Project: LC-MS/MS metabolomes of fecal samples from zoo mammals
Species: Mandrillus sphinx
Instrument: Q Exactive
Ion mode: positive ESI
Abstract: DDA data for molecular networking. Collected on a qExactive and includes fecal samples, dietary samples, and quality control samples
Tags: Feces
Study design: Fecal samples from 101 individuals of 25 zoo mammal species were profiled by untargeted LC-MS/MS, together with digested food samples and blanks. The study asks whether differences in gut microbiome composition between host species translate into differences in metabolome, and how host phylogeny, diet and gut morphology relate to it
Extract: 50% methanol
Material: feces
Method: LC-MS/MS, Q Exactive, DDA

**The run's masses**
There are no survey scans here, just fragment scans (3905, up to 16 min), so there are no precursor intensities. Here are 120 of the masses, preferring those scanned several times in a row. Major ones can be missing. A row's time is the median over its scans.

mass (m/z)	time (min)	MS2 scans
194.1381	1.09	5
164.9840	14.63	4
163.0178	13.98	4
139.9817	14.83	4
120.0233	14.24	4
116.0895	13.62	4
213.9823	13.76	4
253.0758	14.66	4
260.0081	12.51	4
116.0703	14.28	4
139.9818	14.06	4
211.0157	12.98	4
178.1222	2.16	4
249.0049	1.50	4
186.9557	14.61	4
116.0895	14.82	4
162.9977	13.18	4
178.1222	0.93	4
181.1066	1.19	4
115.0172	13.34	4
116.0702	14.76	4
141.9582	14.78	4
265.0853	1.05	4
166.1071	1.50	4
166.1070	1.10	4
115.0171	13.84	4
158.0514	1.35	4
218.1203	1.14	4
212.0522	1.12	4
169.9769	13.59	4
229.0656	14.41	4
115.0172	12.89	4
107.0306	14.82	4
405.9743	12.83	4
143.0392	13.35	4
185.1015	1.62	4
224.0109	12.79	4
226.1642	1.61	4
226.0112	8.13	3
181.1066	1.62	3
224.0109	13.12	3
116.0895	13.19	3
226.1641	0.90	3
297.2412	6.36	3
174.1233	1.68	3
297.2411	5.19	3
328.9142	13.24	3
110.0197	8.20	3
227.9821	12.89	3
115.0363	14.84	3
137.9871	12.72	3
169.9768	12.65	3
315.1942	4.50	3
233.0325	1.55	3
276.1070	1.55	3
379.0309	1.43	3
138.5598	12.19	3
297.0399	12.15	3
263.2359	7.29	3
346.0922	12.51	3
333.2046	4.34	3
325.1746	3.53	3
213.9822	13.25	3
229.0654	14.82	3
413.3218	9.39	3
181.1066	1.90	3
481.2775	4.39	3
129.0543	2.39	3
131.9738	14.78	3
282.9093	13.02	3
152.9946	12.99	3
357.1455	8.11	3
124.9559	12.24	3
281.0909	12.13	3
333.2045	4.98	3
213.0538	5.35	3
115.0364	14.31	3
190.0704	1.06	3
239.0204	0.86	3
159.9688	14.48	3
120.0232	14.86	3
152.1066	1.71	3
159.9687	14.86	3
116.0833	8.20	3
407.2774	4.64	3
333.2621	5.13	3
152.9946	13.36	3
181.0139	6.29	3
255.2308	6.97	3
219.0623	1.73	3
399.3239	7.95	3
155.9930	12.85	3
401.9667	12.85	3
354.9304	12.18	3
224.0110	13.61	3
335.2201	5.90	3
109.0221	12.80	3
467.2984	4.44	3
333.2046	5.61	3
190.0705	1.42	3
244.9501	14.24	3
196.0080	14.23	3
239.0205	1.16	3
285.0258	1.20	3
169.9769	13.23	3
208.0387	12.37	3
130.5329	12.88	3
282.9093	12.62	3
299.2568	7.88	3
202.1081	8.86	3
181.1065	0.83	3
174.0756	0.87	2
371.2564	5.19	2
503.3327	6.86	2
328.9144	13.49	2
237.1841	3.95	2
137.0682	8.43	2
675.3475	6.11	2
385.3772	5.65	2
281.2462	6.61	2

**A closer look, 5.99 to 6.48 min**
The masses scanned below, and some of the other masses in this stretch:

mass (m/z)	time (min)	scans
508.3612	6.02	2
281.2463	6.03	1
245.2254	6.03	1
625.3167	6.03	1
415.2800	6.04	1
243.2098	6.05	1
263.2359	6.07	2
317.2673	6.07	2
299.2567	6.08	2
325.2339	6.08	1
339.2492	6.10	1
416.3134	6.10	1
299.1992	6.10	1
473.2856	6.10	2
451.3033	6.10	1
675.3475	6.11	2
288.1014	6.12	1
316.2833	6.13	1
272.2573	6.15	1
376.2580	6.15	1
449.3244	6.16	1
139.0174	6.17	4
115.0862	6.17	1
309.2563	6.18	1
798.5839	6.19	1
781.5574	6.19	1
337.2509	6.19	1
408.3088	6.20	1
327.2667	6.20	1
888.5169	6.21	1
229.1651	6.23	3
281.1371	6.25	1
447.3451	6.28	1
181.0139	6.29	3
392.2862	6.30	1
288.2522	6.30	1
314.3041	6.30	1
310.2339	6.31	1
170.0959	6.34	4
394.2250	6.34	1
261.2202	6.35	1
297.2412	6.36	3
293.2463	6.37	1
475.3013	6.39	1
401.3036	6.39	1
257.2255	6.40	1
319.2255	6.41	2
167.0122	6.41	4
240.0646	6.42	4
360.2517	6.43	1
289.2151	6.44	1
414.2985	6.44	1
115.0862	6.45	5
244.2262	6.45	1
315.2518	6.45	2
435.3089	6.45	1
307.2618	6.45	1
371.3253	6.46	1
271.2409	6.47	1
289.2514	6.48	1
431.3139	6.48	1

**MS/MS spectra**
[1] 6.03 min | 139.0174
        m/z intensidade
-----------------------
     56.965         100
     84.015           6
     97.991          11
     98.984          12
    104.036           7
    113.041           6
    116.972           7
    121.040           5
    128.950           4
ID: Likely calcium adduct ion: CaC4H7N2O+.

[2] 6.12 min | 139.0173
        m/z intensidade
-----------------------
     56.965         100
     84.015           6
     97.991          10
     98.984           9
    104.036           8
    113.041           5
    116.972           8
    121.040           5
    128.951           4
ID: Likely calcium adduct ion: CaC4H7N2O+.

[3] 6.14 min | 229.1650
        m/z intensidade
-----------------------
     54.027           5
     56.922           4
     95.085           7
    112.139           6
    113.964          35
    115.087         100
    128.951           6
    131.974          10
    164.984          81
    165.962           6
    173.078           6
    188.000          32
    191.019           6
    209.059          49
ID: Composition C10H21N4O2+; not identified further. A better scan would help confirm this.

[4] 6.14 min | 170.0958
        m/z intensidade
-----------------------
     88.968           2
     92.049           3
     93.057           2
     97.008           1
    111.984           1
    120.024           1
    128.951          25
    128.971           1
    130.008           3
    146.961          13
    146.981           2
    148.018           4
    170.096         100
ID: Best ion formula, uncertain: C12H12N+.

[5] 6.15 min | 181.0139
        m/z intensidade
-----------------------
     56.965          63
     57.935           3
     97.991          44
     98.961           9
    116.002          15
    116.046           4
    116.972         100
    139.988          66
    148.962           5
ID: Reads as inorganic or metal-containing ion.

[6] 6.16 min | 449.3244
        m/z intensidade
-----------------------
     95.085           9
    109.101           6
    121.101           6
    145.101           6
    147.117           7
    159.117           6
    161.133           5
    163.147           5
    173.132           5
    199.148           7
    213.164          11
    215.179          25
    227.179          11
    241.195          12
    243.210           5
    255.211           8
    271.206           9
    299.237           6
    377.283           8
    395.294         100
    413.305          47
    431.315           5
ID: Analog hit: 5beta-Bufol | CC(CCCC(C)(O)CO)C1CCC2C3C(O)CC4CC(O)CCC4(C)C3CC(O)C12C | [M+H-H2O]+ | delta +13.9793 | +O -H2. Ion formula C27H45O5+. Reads as CH2 oxidized to a carbonyl. Treat the relationship as a lead only.
Fragment ions: 431.315 = C27H43O4+ | 413.305 = C27H41O3+ | 395.294 = C27H39O2+ | 377.283 = C27H37O+ | 299.237 = C21H31O+ | 271.206 = C19H27O+ | 255.211 = C19H27+ | 241.195 = C18H25+ | 227.179 = C17H23+ | 215.179 = C16H23+ | 213.164 = C16H21+ | 199.148 = C15H19+ | 173.132 = C13H17+ | 161.133 = C12H17+ | 159.117 = C12H15+ | 147.117 = C11H15+ | 145.101 = C11H13+ | 121.101 = C9H13+ | 109.101 = C8H13+ | 95.085 = C7H11+

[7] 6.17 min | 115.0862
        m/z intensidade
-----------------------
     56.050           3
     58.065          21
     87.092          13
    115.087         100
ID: Likely formula C5H10N2O ([M+H]+, ion C5H11N2O+).
Candidates for C5H10N2O [M+H]+, with the chance of each: 1,3-Dimethyl-2-imidazolidinone, CN1CCN(C)C1=O, p=0.34 | 1-methylpiperazin-2-one, CN1CCNCC1=O, p=0.07 | none of these, p=0.59
Fragment ions: 115.087 = C5H11N2O+ precursor | 87.092 = C4H11N2+ | 58.065 = C3H8N+ | 56.050 = C3H6N+

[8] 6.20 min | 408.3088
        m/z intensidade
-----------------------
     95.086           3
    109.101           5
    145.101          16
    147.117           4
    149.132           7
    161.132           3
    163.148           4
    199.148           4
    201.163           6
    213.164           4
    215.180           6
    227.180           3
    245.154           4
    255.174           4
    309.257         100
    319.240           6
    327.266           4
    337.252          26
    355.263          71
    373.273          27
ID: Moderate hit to 12-Ketolithocholic acid, CC(CCC(=O)O)C1CCC2C3CCC4CC(O)CCC4(C)C3CC(=O)C12C; C24H38O4 as [M+NH4]+. The formula is firmer than the structure.
Fragment ions: 373.273 = C24H37O3+ | 355.263 = C24H35O2+ | 337.252 = C24H33O+ | 309.257 = C23H33+ | 109.101 = C8H13+

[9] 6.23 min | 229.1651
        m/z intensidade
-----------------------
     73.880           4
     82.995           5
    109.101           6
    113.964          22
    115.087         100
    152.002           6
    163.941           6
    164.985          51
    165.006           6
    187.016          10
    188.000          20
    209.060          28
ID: Composition C10H21N4O2+; not identified further.

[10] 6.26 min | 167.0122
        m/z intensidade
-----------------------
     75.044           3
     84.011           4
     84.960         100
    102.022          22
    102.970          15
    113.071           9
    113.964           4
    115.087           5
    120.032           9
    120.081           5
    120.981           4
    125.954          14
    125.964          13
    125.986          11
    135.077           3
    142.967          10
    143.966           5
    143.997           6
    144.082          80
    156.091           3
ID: Likely calcium adduct ion: CaC5H7N2O2+.

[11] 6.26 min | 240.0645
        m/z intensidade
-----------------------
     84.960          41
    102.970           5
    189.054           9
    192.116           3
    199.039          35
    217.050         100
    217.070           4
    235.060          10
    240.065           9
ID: Likely calcium adduct ion: CaC8H14N3O3+.

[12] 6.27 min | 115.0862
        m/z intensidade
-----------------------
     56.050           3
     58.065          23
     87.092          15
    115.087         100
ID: Likely formula C5H10N2O ([M+H]+, ion C5H11N2O+).
Candidates for C5H10N2O [M+H]+, with the chance of each: 1,3-Dimethyl-2-imidazolidinone, CN1CCN(C)C1=O, p=0.34 | 1-methylpiperazin-2-one, CN1CCNCC1=O, p=0.07 | none of these, p=0.59
Fragment ions: 115.087 = C5H11N2O+ precursor | 87.092 = C4H11N2+ | 58.065 = C3H8N+ | 56.050 = C3H6N+

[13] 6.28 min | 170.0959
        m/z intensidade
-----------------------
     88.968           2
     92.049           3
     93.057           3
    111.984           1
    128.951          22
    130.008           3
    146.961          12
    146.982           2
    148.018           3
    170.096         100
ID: Best ion formula, uncertain: C12H12N+.

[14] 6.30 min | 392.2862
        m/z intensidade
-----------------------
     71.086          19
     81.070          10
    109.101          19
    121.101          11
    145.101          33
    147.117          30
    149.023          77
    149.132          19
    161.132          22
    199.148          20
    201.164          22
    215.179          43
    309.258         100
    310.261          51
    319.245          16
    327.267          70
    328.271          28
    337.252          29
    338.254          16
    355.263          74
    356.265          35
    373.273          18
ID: [M+H]+ of C24H38O4; probably 12-Ketolithocholic acid, CC(CCC(=O)O)C1CCC2C3CCC4CC(O)CCC4(C)C3CC(=O)C12C or a near isomer. Class: Steroids and steroid derivatives. What was isolated is the M+1 isotope of that ion.

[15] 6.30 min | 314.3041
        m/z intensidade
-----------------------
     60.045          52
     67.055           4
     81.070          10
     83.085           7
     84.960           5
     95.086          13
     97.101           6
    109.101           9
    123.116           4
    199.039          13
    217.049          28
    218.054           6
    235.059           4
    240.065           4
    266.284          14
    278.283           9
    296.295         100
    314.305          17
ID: Likely formula C19H39NO2 ([M+H]+, ion C19H40NO2+).
Fragment ions: 314.305 = C19H40NO2+ precursor | 296.295 = C19H38NO+ | 278.283 = C19H36N+ | 266.284 = C18H36N+ | 123.116 = C9H15+ | 109.101 = C8H13+ | 97.101 = C7H13+ | 95.086 = C7H11+ | 83.085 = C6H11+ | 81.070 = C6H9+ | 60.045 = C2H6NO+

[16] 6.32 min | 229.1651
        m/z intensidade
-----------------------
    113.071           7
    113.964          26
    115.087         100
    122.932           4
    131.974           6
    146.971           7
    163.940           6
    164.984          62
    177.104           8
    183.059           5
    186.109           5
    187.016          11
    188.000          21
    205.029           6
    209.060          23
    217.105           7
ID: Composition C10H21N4O2+; not identified further.

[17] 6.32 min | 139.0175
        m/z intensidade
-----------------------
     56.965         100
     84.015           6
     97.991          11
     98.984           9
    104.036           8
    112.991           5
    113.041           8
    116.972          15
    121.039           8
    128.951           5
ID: Likely calcium adduct ion: CaC4H7N2O+.

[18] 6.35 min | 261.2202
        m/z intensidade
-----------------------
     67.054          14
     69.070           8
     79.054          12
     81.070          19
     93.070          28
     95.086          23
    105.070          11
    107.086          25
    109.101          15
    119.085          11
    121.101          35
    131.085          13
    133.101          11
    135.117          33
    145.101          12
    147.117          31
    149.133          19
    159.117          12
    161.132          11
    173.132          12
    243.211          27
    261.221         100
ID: Composition C18H29O+; not identified further.
Fragment ions: 261.221 = C18H29O+ precursor | 243.211 = C18H27+ | 173.132 = C13H17+ | 161.132 = C12H17+ | 159.117 = C12H15+ | 149.133 = C11H17+ | 147.117 = C11H15+ | 145.101 = C11H13+ | 135.117 = C10H15+ | 133.101 = C10H13+ | 131.085 = C10H11+ | 121.101 = C9H13+ | 119.085 = C9H11+ | 109.101 = C8H13+ | 107.086 = C8H11+ | 105.070 = C8H9+ | 95.086 = C7H11+ | 93.070 = C7H9+ | 81.070 = C6H9+ | 79.054 = C6H7+ | 69.070 = C5H9+ | 67.054 = C5H7+

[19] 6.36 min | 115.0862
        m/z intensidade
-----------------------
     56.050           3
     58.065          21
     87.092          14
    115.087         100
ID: Likely formula C5H10N2O ([M+H]+, ion C5H11N2O+).
Candidates for C5H10N2O [M+H]+, with the chance of each: 1,3-Dimethyl-2-imidazolidinone, CN1CCN(C)C1=O, p=0.34 | 1-methylpiperazin-2-one, CN1CCNCC1=O, p=0.07 | none of these, p=0.59
Fragment ions: 115.087 = C5H11N2O+ precursor | 87.092 = C4H11N2+ | 58.065 = C3H8N+ | 56.050 = C3H6N+

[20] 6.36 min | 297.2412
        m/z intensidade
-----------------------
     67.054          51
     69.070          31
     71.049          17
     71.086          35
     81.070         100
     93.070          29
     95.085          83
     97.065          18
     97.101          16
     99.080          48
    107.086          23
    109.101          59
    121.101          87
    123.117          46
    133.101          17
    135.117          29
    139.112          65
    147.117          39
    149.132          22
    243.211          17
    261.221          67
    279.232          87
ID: A weak lead: FA 18:1;O2, C18H34O4, [M+H-H2O]+.
Fragment ions: 279.232 = C18H31O2+ | 261.221 = C18H29O+ | 243.211 = C18H27+ | 149.132 = C11H17+ | 147.117 = C11H15+ | 139.112 = C9H15O+ | 135.117 = C10H15+ | 133.101 = C10H13+ | 123.117 = C9H15+ | 121.101 = C9H13+ | 109.101 = C8H13+ | 107.086 = C8H11+ | 99.080 = C6H11O+ | 97.101 = C7H13+ | 97.065 = C6H9O+ | 95.085 = C7H11+ | 93.070 = C7H9+ | 81.070 = C6H9+ | 71.086 = C5H11+ | 71.049 = C4H7O+ | 69.070 = C5H9+ | 67.054 = C5H7+

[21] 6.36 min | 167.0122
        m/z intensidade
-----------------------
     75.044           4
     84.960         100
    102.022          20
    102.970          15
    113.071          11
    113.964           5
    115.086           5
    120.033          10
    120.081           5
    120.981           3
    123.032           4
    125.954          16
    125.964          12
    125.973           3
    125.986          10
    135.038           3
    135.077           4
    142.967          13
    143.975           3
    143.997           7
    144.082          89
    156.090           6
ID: Likely calcium adduct ion: CaC5H7N2O2+.

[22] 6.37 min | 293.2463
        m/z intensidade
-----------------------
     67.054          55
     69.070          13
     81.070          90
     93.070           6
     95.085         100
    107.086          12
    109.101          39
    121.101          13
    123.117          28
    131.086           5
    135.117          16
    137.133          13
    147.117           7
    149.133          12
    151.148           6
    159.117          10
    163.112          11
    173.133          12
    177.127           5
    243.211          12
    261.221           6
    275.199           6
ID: A weak lead: FA 18:3 methyl ester, C19H32O2, [M+H]+.
Fragment ions: 261.221 = C18H29O+ | 243.211 = C18H27+ | 177.127 = C12H17O+ | 163.112 = C11H15O+ | 159.117 = C12H15+ | 151.148 = C11H19+ | 149.133 = C11H17+ | 147.117 = C11H15+ | 137.133 = C10H17+ | 135.117 = C10H15+ | 131.086 = C10H11+ | 123.117 = C9H15+ | 121.101 = C9H13+ | 109.101 = C8H13+ | 107.086 = C8H11+ | 95.085 = C7H11+ | 93.070 = C7H9+ | 81.070 = C6H9+ | 69.070 = C5H9+ | 67.054 = C5H7+

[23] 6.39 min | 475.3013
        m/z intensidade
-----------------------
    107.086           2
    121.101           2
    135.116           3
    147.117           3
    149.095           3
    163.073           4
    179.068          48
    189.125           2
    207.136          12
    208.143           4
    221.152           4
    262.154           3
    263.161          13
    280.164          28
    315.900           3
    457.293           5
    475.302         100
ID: Best ion formula, uncertain: C26H44NaO6+.
Fragment ions: 475.302 = C26H44NaO6+ precursor | 457.293 = C26H42NaO5+ | 263.161 = C14H24NaO3+ | 207.136 = C11H20NaO2+ | 189.125 = C11H18NaO+ | 179.068 = C8H12NaO3+ | 163.073 = C8H12NaO2+ | 149.095 = C10H13O+ | 147.117 = C11H15+ | 135.116 = C10H15+ | 121.101 = C9H13+ | 107.086 = C8H11+

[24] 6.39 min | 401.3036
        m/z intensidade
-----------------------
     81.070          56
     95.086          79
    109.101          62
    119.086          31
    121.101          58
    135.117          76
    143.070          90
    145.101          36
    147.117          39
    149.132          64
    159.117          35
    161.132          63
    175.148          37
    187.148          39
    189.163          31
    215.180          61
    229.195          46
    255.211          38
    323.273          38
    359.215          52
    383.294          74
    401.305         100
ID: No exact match. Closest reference: a known compound, CC(CCC(O)C(C)C(=O)O)C1CCC2C3C(O)CC4CC(O)CCC4(C)C3CCC12C ([M+H-2H2O]+ 415.3207), shifted by -14.0157 (-CH2). That gives C26H41O3+. The formula is firmer than the structure.
Fragment ions: 401.305 = C26H41O3+ precursor | 383.294 = C26H39O2+ | 323.273 = C24H35+ | 255.211 = C19H27+ | 229.195 = C17H25+ | 215.180 = C16H23+ | 189.163 = C14H21+ | 187.148 = C14H19+ | 175.148 = C13H19+ | 161.132 = C12H17+ | 159.117 = C12H15+ | 149.132 = C11H17+ | 147.117 = C11H15+ | 145.101 = C11H13+ | 143.070 = C7H11O3+ | 135.117 = C10H15+ | 121.101 = C9H13+ | 119.086 = C9H11+ | 109.101 = C8H13+ | 95.086 = C7H11+ | 81.070 = C6H9+

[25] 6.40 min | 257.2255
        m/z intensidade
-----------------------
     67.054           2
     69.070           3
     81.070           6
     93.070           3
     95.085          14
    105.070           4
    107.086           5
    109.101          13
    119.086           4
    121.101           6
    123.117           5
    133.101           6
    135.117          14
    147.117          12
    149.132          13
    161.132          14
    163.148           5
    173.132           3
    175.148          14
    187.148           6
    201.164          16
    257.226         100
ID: Comes out with scan 22, and together they fit one molecule, C19H32O2, as [M+H]+ there and [M+H-2H2O]+ here. So this ion is probably C19H29+.
Candidates, with the chance of each: Androstane-3,17-diol, CC12CCC3C(CCC4CC(O)CCC43C)C1CCC2O as [M+H-2H2O]+, p=0.17 | CC12CCCC1C1CC=C3CC(O)CCC3(C)C1CC2 as [M+H-H2O]+, p=0.09 | CC12CCCC=C1CCC1C2CCC2(C)C(O)CCC12 as [M+H-H2O]+, p=0.09 | none of these, p=0.65
Fragment ions: 257.226 = C19H29+ precursor | 201.164 = C15H21+ | 187.148 = C14H19+ | 175.148 = C13H19+ | 173.132 = C13H17+ | 163.148 = C12H19+ | 161.132 = C12H17+ | 149.132 = C11H17+ | 147.117 = C11H15+ | 135.117 = C10H15+ | 133.101 = C10H13+ | 123.117 = C9H15+ | 121.101 = C9H13+ | 119.086 = C9H11+ | 109.101 = C8H13+ | 107.086 = C8H11+ | 105.070 = C8H9+ | 95.085 = C7H11+ | 93.070 = C7H9+ | 81.070 = C6H9+ | 69.070 = C5H9+ | 67.054 = C5H7+

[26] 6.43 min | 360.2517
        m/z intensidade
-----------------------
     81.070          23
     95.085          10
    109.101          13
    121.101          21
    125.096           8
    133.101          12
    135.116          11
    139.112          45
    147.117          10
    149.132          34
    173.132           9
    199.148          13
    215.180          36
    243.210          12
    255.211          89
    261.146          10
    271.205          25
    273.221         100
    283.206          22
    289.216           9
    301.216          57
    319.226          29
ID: Composition C22H34NO3+; not identified further.
Fragment ions: 319.226 = C20H31O3+ | 301.216 = C20H29O2+ | 289.216 = C19H29O2+ | 283.206 = C20H27O+ | 273.221 = C19H29O+ | 271.205 = C19H27O+ | 255.211 = C19H27+ | 243.210 = C18H27+ | 215.180 = C16H23+ | 199.148 = C15H19+ | 173.132 = C13H17+ | 149.132 = C11H17+ | 147.117 = C11H15+ | 139.112 = C9H15O+ | 135.116 = C10H15+ | 133.101 = C10H13+ | 125.096 = C8H13O+ | 121.101 = C9H13+ | 109.101 = C8H13+ | 95.085 = C7H11+ | 81.070 = C6H9+

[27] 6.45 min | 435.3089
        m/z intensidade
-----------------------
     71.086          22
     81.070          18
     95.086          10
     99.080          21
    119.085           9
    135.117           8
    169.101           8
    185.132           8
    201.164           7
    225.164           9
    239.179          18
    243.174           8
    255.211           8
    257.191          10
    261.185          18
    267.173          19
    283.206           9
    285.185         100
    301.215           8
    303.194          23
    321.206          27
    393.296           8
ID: Best ion formula, uncertain: C26H43O5+.

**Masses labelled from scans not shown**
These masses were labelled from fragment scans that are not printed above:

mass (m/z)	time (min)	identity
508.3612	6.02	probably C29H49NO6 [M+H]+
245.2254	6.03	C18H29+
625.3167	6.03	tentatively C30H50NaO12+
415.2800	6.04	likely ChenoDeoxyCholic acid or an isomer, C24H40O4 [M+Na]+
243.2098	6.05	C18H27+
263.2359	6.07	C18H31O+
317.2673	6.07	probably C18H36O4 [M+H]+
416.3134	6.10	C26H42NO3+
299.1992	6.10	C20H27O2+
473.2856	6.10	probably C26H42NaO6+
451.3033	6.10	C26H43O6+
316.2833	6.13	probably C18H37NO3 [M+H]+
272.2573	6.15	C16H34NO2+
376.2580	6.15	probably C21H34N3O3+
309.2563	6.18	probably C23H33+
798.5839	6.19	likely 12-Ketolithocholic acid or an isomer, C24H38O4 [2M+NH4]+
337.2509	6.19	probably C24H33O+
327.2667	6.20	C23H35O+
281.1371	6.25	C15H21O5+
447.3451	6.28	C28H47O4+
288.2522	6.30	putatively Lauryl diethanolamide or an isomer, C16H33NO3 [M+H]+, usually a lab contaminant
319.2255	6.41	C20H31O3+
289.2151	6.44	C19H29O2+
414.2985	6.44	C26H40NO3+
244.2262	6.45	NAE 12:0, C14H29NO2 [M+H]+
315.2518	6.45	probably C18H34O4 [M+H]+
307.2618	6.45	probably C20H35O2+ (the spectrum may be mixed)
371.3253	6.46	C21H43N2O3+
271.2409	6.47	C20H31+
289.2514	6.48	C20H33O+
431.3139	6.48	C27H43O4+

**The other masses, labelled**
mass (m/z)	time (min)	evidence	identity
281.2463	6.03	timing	probably [M+H-2H2O]+ of the molecule that gives 317.2673 (C18H36O4)
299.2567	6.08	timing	probably [M+H-H2O]+ of the molecule that gives 317.2673 (C18H36O4)
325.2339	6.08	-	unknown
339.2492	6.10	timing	probably [M+Na]+ of the molecule that gives 317.2673 (C18H36O4)
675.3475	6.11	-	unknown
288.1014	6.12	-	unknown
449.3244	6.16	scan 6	C27H45O5+
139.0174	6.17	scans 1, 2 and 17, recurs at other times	probably a calcium adduct ion (perhaps background, or a peak's tail)
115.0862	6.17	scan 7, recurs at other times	probably C5H10N2O [M+H]+ (perhaps background, or a peak's tail)
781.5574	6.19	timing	probably [2M+H]+ of the molecule that gives 798.5839 (likely 12-Ketolithocholic acid or an isomer)
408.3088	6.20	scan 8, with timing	probably [M+NH4]+ of the molecule that gives 798.5839 (likely 12-Ketolithocholic acid or an isomer)
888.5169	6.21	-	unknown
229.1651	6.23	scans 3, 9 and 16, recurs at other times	probably C10H21N4O2+ (perhaps background, or a peak's tail)
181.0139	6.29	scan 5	probably an inorganic or metal-containing ion
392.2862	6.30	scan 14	perhaps an isotope peak of C24H39O4+
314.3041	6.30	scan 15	probably C19H39NO2 [M+H]+
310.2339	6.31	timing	probably [M+Na]+ of the molecule that gives 288.2522 (putatively Lauryl diethanolamide or an isomer), usually a lab contaminant
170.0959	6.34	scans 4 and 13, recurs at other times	tentatively C12H12N+ (perhaps background, or a peak's tail)
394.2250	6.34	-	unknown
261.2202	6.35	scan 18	C18H29O+
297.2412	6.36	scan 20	tentatively FA 18:1;O2, C18H34O4 [M+H-H2O]+
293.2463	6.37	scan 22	tentatively FA 18:3 methyl ester, C19H32O2 [M+H]+
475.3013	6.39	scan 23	tentatively C26H44NaO6+
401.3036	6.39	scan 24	C26H41O3+
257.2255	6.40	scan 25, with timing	probably [M+H-2H2O]+ of the molecule that gives 293.2463 (tentatively FA 18:3 methyl ester)
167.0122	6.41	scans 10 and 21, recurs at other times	probably a calcium adduct ion (perhaps background, or a peak's tail)
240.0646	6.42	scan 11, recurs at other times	probably a calcium adduct ion (perhaps background, or a peak's tail)
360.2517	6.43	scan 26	C22H34NO3+
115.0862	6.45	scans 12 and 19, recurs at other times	probably C5H10N2O [M+H]+ (perhaps background, or a peak's tail)
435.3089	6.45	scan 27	tentatively C26H43O5+

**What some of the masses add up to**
- At 6.07 min, 4 masses probably come from one molecule, C18H36O4: 317.2673 [M+H]+, 339.2492 [M+Na]+, 299.2567 [M+H-H2O]+ and 281.2463 [M+H-2H2O]+.
- At 6.19 min, 3 masses probably come from one molecule, likely 12-Ketolithocholic acid or an isomer (C24H38O4): 798.5839 [2M+NH4]+, 408.3088 [M+NH4]+ and 781.5574 [2M+H]+.
- At 6.30 min, 2 masses probably come from one molecule, putatively Lauryl diethanolamide or an isomer (C16H33NO3), usually a lab contaminant: 288.2522 [M+H]+ and 310.2339 [M+Na]+.
- At 6.37 min, 2 masses probably come from one molecule, tentatively FA 18:3 methyl ester (C19H32O2): 293.2463 [M+H]+ and 257.2255 [M+H-2H2O]+.